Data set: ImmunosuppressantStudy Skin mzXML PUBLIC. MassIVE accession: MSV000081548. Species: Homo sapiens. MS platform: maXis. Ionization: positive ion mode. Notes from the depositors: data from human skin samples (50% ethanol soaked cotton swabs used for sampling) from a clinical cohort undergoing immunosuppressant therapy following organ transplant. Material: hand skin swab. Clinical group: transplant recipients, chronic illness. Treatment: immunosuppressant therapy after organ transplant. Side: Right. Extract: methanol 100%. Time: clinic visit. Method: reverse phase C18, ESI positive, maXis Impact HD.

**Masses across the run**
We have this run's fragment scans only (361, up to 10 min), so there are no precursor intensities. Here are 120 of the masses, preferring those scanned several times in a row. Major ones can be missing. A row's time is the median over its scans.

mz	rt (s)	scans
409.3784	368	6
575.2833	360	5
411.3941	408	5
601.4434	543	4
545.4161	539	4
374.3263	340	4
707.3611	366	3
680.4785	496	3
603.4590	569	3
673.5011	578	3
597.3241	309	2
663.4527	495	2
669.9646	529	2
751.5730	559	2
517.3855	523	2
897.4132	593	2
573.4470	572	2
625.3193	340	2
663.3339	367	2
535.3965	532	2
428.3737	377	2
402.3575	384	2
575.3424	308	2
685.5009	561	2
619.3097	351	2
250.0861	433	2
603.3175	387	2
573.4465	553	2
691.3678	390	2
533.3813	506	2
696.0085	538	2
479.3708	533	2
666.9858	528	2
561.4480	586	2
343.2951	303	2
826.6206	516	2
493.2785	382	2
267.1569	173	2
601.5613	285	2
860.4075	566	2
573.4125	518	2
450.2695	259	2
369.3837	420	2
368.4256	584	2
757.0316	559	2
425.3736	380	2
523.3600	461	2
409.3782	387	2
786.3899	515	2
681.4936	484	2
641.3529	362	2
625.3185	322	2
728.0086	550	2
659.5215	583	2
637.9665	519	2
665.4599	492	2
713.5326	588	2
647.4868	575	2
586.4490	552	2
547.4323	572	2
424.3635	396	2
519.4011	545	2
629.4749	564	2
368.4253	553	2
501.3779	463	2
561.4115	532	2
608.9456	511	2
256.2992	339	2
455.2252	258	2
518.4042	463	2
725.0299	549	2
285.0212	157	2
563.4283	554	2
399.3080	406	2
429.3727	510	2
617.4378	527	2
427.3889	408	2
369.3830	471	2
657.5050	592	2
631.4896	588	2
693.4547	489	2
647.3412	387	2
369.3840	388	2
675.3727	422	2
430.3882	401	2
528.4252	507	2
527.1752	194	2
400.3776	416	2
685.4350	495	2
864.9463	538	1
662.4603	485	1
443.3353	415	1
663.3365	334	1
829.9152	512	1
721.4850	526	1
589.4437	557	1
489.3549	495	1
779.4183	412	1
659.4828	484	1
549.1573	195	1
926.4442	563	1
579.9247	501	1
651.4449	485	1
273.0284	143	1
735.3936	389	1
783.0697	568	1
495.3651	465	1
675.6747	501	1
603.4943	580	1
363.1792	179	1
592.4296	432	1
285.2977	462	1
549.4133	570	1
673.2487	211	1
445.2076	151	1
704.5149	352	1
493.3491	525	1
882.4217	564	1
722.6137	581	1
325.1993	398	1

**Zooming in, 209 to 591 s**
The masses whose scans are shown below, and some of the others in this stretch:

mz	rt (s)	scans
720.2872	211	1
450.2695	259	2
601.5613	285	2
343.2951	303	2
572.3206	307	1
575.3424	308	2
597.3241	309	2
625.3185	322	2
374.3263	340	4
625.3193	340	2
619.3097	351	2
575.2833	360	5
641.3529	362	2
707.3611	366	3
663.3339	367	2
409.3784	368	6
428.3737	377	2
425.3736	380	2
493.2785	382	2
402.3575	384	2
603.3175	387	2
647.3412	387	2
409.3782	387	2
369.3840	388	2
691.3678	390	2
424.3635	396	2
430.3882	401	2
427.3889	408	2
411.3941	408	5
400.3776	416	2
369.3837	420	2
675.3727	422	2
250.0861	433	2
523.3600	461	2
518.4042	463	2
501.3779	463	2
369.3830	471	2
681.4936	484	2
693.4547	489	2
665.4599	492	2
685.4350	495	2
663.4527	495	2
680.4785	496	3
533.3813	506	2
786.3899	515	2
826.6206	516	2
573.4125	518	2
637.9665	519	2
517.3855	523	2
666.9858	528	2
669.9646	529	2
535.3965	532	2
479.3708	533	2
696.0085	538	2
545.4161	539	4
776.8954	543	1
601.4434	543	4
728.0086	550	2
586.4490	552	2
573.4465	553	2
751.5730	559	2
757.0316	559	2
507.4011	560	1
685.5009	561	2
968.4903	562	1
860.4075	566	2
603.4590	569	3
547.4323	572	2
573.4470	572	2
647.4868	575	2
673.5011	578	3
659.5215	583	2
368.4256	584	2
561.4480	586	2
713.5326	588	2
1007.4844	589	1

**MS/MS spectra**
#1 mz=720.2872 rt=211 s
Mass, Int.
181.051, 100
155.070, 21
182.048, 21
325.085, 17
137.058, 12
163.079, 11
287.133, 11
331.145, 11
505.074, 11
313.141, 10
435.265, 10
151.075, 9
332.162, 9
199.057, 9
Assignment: Ion C35H46NO15+, likely [M+NH4]+ of C35H42O15; structure open. This scan alone may not settle the call. (p = 0.72).
Candidates for C35H42O15 [M+NH4]+, with the chance of each: COc1cc(CC2COC(c3ccc(OC4OC(COC(=O)c5cc(OC)c(O)c(OC)c5)C(O)C(O)C4O)c(OC)c3)C2CO)ccc1O, p=0.08 | COc1cc(C2c3cc(O)c(OC)cc3CC(CO)C2COC2OC(COC(=O)c3cc(OC)c(O)c(OC)c3)C(O)C(O)C2O)ccc1O, p=0.07 | none of these, p=0.85
Fragment ions: 151.075 C9H11O2+ | 155.070 C8H11O3+ | 181.051 C9H9O4+ | 287.133 C10H23O9+ | 325.085 C22H13O3+

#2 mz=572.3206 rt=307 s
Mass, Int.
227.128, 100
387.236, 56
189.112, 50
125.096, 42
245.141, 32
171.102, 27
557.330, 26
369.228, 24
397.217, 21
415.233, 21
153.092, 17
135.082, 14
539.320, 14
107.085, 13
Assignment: Small ions: 171.102 C9H15O3+, 153.092 C9H13O2+.

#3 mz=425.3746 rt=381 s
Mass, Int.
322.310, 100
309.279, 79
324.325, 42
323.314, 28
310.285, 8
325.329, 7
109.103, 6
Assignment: Ion C25H49N2O3+, likely [M+H]+ of C25H48N2O3; structure open. This scan alone may not settle the call. (p = 0.75).
Candidates, with the chance of each: CCCCCCCCC=CCCCCCCCC(=O)NCCC[N+](C)(C)CC(=O)[O-] as [M+H]+, p=0.28 | CCCCCCCCC=CCCCCCCCC(=O)NCCC[N+](C)(C)CC(=O)O as [M]+, p=0.06 | CCCCCCC=CCCCCCCCCCC(=O)NCCC[N+](C)(C)CC(=O)[O-] as [M+H]+, p=0.04 | none of these, p=0.62
Fragment ions: 309.279 C20H37O2+ | 322.310 C21H40NO+ | 324.325 C21H42NO+

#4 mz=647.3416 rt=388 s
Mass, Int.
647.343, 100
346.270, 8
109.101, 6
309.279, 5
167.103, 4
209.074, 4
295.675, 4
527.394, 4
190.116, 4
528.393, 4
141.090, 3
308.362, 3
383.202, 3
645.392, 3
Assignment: Small ions: 109.101 C8H13+.

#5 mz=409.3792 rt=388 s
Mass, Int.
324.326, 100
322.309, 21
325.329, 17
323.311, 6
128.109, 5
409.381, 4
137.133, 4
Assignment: Ion formula probably C25H49N2O2+. (p = 0.73).
Fragment ions: 137.133 C10H17+ | 322.309 C21H40NO+ | 324.326 C21H42NO+ | 409.381 C25H49N2O2+ precursor

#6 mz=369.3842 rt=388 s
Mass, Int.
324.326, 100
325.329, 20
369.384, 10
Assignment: [M+H]+ of C23H48N2O; probably Stearamidopropyl dimethylamine, CCCCCCCCCCCCCCCCCC(=O)NCCCN(C)C or a near isomer. (p = 0.80). Likely class: Fatty Acyls.
Fragment ions: 324.326 C21H42NO+ | 369.384 C23H49N2O+ precursor

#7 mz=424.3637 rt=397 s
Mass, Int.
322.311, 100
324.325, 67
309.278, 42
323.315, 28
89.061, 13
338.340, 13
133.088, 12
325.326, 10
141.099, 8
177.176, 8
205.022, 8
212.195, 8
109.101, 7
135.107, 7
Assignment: Ion formula probably C22H50NO6+. This scan alone may not settle the call. (p = 0.73).
Fragment ions: 109.101 C8H13+ | 309.278 C20H37O2+ | 322.311 C21H40NO+ | 324.325 C21H42NO+

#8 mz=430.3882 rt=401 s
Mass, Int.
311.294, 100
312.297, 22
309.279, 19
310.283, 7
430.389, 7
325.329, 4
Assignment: Tentatively bis(2-hydroxyethyl)-methyl-(2-octadecanoyloxyethyl)azanium, CCCCCCCCCCCCCCCCCC(=O)OCC[N+](C)(CCO)CCO or a related isomer (C25H52NO4, [M]+). This scan alone may not settle the call. (p = 0.51).
Fragment ions: 311.294 C20H39O2+

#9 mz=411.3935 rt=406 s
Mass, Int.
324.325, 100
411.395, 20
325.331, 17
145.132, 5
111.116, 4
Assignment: Tentative formulas, best first: C25H51N2O2+ 0.35.

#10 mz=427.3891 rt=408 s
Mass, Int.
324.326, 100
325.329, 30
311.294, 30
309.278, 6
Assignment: Tentatively carboxymethyl-dimethyl-[3-(octadecanoylamino)propyl]azanium, CCCCCCCCCCCCCCCCCC(=O)NCCC[N+](C)(C)CC(=O)[O-] or a related isomer (C25H50N2O3, [M+H]+). (p = 0.67).
Fragment ions: 309.278 C20H37O2+ | 311.294 C20H39O2+ | 324.326 C21H42NO+

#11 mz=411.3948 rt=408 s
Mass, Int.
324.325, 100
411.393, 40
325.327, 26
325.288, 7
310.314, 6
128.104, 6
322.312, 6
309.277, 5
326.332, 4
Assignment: Tentative formulas, best first: C25H51N2O2+ 0.23.

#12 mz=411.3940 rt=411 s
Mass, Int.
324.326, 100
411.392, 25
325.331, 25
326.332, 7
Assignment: Tentative formulas, best first: C25H51N2O2+ 0.13.

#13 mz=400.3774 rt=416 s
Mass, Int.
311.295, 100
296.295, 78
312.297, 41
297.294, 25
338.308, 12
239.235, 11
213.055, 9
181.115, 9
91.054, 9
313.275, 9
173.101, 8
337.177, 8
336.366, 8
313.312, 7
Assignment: Ion formula probably C24H50NO3+. (p = 0.72).
Fragment ions: 91.054 C7H7+ | 296.295 C19H38NO+ | 311.295 C20H39O2+ | 313.275 C19H37O3+ | 313.312 C20H41O2+ | 338.308 C21H40NO2+

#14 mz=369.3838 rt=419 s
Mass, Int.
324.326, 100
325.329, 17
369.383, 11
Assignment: [M+H]+ of C23H48N2O; probably Stearamidopropyl dimethylamine, CCCCCCCCCCCCCCCCCC(=O)NCCCN(C)C or a near isomer. (p = 0.80). Likely class: Fatty Acyls.
Fragment ions: 324.326 C21H42NO+ | 369.383 C23H49N2O+ precursor

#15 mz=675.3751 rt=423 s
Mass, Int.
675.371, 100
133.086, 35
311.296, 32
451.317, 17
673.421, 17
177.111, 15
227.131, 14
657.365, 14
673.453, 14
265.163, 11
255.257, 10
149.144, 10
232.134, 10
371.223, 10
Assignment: Neutral losses: H2O to 657.365. Small ions: 133.086 C6H13O3+.

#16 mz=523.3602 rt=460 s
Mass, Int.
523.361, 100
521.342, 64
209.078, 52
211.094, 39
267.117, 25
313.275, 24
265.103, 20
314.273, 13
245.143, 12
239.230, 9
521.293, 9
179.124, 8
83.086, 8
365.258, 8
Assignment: Composition C28H52NaO7+; not identified further. This scan alone may not settle the call.

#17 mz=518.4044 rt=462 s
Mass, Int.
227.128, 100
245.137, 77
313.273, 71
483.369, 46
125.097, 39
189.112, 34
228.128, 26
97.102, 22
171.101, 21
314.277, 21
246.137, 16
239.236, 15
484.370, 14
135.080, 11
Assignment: Ion formula probably C28H56NO7+.
Fragment ions: 97.102 C7H13+ | 125.097 C8H13O+ | 135.080 C9H11O+ | 171.101 C9H15O3+ | 189.112 C9H17O4+ | 227.128 C12H19O4+ | 239.236 C16H31O+ | 245.137 C12H21O5+ | 313.273 C19H37O3+ | 483.369 C28H51O6+

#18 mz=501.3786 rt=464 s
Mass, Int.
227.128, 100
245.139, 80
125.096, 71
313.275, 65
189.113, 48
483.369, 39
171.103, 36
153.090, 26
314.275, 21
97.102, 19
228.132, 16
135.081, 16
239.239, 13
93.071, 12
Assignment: Ion formula probably C28H53O7+.
Fragment ions: 97.102 C7H13+ | 125.096 C8H13O+ | 135.081 C9H11O+ | 189.113 C9H17O4+ | 227.128 C12H19O4+ | 239.239 C16H31O+ | 245.139 C12H21O5+ | 313.275 C19H37O3+ | 483.369 C28H51O6+

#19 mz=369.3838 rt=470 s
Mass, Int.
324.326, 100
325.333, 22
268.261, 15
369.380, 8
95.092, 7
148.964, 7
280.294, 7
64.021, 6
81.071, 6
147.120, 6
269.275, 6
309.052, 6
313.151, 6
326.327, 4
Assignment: Ion C23H49N2O+, likely [M+H]+ of C23H48N2O; structure open. This scan alone may not settle the call. (p = 0.78).
Candidates for C23H48N2O [M+H]+, with the chance of each: Stearamidopropyl dimethylamine, CCCCCCCCCCCCCCCCCC(=O)NCCCN(C)C, p=0.33 | N-[3-(dimethylamino)propyl]-16-methylheptadecanamide, CC(C)CCCCCCCCCCCCCCC(=O)NCCCN(C)C, p=0.09 | none of these, p=0.58
Fragment ions: 81.071 C6H9+ | 324.326 C21H42NO+ | 369.380 C23H49N2O+ precursor

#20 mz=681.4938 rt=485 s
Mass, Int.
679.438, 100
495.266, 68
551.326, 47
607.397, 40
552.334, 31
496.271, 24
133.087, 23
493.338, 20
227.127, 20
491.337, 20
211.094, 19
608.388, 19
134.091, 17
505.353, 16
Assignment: Small ions: 133.087 C6H13O3+.

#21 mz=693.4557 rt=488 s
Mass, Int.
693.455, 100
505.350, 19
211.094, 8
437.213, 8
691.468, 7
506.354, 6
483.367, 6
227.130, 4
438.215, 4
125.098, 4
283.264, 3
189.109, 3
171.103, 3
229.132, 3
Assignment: Ion formula probably C37H66NaO10+.
Fragment ions: 211.094 C9H16NaO4+ | 283.264 C18H35O2+ | 437.213 C21H34NaO8+ | 693.455 C37H66NaO10+ precursor

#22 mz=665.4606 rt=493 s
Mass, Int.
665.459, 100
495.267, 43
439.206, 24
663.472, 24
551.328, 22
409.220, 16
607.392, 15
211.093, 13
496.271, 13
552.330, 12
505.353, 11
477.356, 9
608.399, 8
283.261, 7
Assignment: Composition C36H66NaO9+; not identified further. This scan alone may not settle the call.

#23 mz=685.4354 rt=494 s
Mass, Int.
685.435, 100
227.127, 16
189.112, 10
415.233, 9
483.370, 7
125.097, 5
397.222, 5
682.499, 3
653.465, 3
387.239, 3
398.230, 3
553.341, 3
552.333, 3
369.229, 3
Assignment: Composition C42H63NaO4P+; not identified further. This ion alone may not settle the call.

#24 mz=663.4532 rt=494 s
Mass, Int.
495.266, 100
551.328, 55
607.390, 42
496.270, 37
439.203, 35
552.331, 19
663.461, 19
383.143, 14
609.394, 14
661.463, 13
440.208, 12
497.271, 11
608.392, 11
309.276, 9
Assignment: [M+H]+ of C42H63O4P, probably Tris(2,4-di-tert-butylphenyl)phosphate, CC(C)(C)c1ccc(OP(=O)(Oc2ccc(C(C)(C)C)cc2C(C)(C)C)Oc2ccc(C(C)(C)C)cc2C(C)(C)C)c(C(C)(C)C)c1. (p = 0.80). Likely class: Organic phosphoric acids and derivatives.
Candidates for C42H63O4P [M+H]+, with the chance of each: Tris(2,4-di-tert-butylphenyl)phosphate, CC(C)(C)c1ccc(OP(=O)(Oc2ccc(C(C)(C)C)cc2C(C)(C)C)Oc2ccc(C(C)(C)C)cc2C(C)(C)C)c(C(C)(C)C)c1, p=0.80 | none of these, p=0.20
Fragment ions: 383.143 C22H24O4P+ | 439.203 C26H32O4P+ | 495.266 C30H40O4P+ | 551.328 C34H48O4P+ | 607.390 C38H56O4P+ | 663.461 C42H64O4P+ precursor

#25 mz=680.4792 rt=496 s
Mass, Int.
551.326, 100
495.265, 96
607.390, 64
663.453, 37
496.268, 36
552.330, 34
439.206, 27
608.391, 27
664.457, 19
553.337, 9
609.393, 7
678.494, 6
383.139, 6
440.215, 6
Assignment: Elutes with scan 24, and together they fit one molecule, C42H63O4P, as [M+H]+ there and [M+NH4]+ here. [M+NH4]+ of C42H63O4P, probably Tris(2,4-di-tert-butylphenyl)phosphate, CC(C)(C)c1ccc(OP(=O)(Oc2ccc(C(C)(C)C)cc2C(C)(C)C)Oc2ccc(C(C)(C)C)cc2C(C)(C)C)c(C(C)(C)C)c1. (p = 0.79). Likely class: Organic phosphoric acids and derivatives.
Candidates for C42H63O4P [M+NH4]+, with the chance of each: Tris(2,4-di-tert-butylphenyl)phosphate, CC(C)(C)c1ccc(OP(=O)(Oc2ccc(C(C)(C)C)cc2C(C)(C)C)Oc2ccc(C(C)(C)C)cc2C(C)(C)C)c(C(C)(C)C)c1, p=0.79 | none of these, p=0.21
Fragment ions: 383.139 C22H24O4P+ | 439.206 C26H32O4P+ | 495.265 C30H40O4P+ | 551.326 C34H48O4P+ | 607.390 C38H56O4P+ | 663.453 C42H64O4P+

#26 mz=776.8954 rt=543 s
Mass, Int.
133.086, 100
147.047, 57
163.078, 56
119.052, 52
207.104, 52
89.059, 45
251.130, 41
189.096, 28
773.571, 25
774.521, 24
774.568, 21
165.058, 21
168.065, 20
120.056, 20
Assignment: Small ions: 133.086 C6H13O3+, 89.059 C4H9O2+.

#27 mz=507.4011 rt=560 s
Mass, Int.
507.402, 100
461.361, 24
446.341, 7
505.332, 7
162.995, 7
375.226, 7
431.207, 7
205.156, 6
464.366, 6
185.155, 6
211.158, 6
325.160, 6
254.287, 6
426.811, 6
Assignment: Neutral losses: C2H6O to 461.361.

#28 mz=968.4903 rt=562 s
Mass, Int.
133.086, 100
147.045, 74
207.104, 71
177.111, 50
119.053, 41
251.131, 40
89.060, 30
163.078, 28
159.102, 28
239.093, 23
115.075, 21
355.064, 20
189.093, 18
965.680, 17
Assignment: Small ions: 159.102 C8H15O3+, 89.060 C4H9O2+.

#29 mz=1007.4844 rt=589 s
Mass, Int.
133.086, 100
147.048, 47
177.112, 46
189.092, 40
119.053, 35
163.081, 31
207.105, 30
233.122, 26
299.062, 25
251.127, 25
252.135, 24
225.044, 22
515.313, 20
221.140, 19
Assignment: No confident match or formula.

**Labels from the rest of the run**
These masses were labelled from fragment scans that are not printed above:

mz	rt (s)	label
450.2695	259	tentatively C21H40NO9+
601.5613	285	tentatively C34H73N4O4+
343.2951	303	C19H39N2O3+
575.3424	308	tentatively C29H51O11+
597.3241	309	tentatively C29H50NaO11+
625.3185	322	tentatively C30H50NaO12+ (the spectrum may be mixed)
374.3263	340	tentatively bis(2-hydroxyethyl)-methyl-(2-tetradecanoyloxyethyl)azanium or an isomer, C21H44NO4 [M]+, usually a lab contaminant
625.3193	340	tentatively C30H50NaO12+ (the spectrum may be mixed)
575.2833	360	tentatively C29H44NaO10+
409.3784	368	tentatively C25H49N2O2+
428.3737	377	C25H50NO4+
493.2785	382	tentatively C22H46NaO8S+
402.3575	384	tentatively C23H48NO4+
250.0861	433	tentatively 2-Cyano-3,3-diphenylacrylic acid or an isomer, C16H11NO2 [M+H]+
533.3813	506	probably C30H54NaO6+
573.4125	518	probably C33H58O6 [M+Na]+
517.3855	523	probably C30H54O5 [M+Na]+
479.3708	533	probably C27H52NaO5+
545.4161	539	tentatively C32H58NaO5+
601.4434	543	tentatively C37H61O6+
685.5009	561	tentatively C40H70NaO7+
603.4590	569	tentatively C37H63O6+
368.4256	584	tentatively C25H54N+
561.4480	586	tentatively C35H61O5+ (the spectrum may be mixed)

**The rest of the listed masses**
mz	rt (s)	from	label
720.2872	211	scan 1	probably C35H42O15 [M+NH4]+
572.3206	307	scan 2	no label
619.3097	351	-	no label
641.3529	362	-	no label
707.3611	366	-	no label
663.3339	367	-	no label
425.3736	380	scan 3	probably C25H48N2O3 [M+H]+
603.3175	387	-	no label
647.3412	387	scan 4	no label
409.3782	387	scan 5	tentatively C25H49N2O2+
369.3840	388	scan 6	likely Stearamidopropyl dimethylamine or an isomer, C23H48N2O [M+H]+, usually a lab contaminant
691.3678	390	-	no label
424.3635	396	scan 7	tentatively C22H50NO6+
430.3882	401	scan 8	tentatively bis(2-hydroxyethyl)-methyl-(2-octadecanoyloxyethyl)azanium or an isomer, C25H52NO4 [M]+, usually a lab contaminant
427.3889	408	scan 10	tentatively carboxymethyl-dimethyl-[3-(octadecanoylamino)propyl]azanium or an isomer, C25H50N2O3 [M+H]+, usually a lab contaminant
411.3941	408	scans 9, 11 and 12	no label
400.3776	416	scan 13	tentatively C24H50NO3+
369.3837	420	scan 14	likely Stearamidopropyl dimethylamine or an isomer, C23H48N2O [M+H]+, usually a lab contaminant
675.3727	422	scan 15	no label
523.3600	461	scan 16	probably C28H52NaO7+
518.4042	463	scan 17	tentatively C28H56NO7+
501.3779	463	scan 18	tentatively C28H53O7+
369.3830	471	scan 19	probably C23H48N2O [M+H]+
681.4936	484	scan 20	no label
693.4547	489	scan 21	tentatively C37H66NaO10+
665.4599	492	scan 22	probably C36H66NaO9+
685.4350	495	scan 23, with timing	probably [M+Na]+ of the molecule that gives 663.4527 (likely Tris(2,4-di-tert-butylphenyl)phosphate), usually a lab contaminant
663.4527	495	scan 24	likely Tris(2,4-di-tert-butylphenyl)phosphate, C42H63O4P [M+H]+, usually a lab contaminant
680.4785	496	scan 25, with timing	probably [M+NH4]+ of the molecule that gives 663.4527 (likely Tris(2,4-di-tert-butylphenyl)phosphate), usually a lab contaminant
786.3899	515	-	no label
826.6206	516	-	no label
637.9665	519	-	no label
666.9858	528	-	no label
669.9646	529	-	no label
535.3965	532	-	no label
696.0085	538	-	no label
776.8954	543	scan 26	no label
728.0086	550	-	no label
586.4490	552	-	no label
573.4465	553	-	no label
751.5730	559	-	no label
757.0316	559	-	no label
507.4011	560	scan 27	no label
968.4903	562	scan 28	no label
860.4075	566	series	likely a PEG-type polymer or detergent, one of a series 44.026 Da apart in neutral mass
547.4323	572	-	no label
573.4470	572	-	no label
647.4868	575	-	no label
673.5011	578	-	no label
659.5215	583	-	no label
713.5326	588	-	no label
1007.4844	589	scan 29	no label

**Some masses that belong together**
- At 495 s, 3 masses probably come from one molecule, likely Tris(2,4-di-tert-butylphenyl)phosphate (C42H63O4P), usually a lab contaminant: 663.4527 [M+H]+, 685.4350 [M+Na]+ and 680.4785 [M+NH4]+.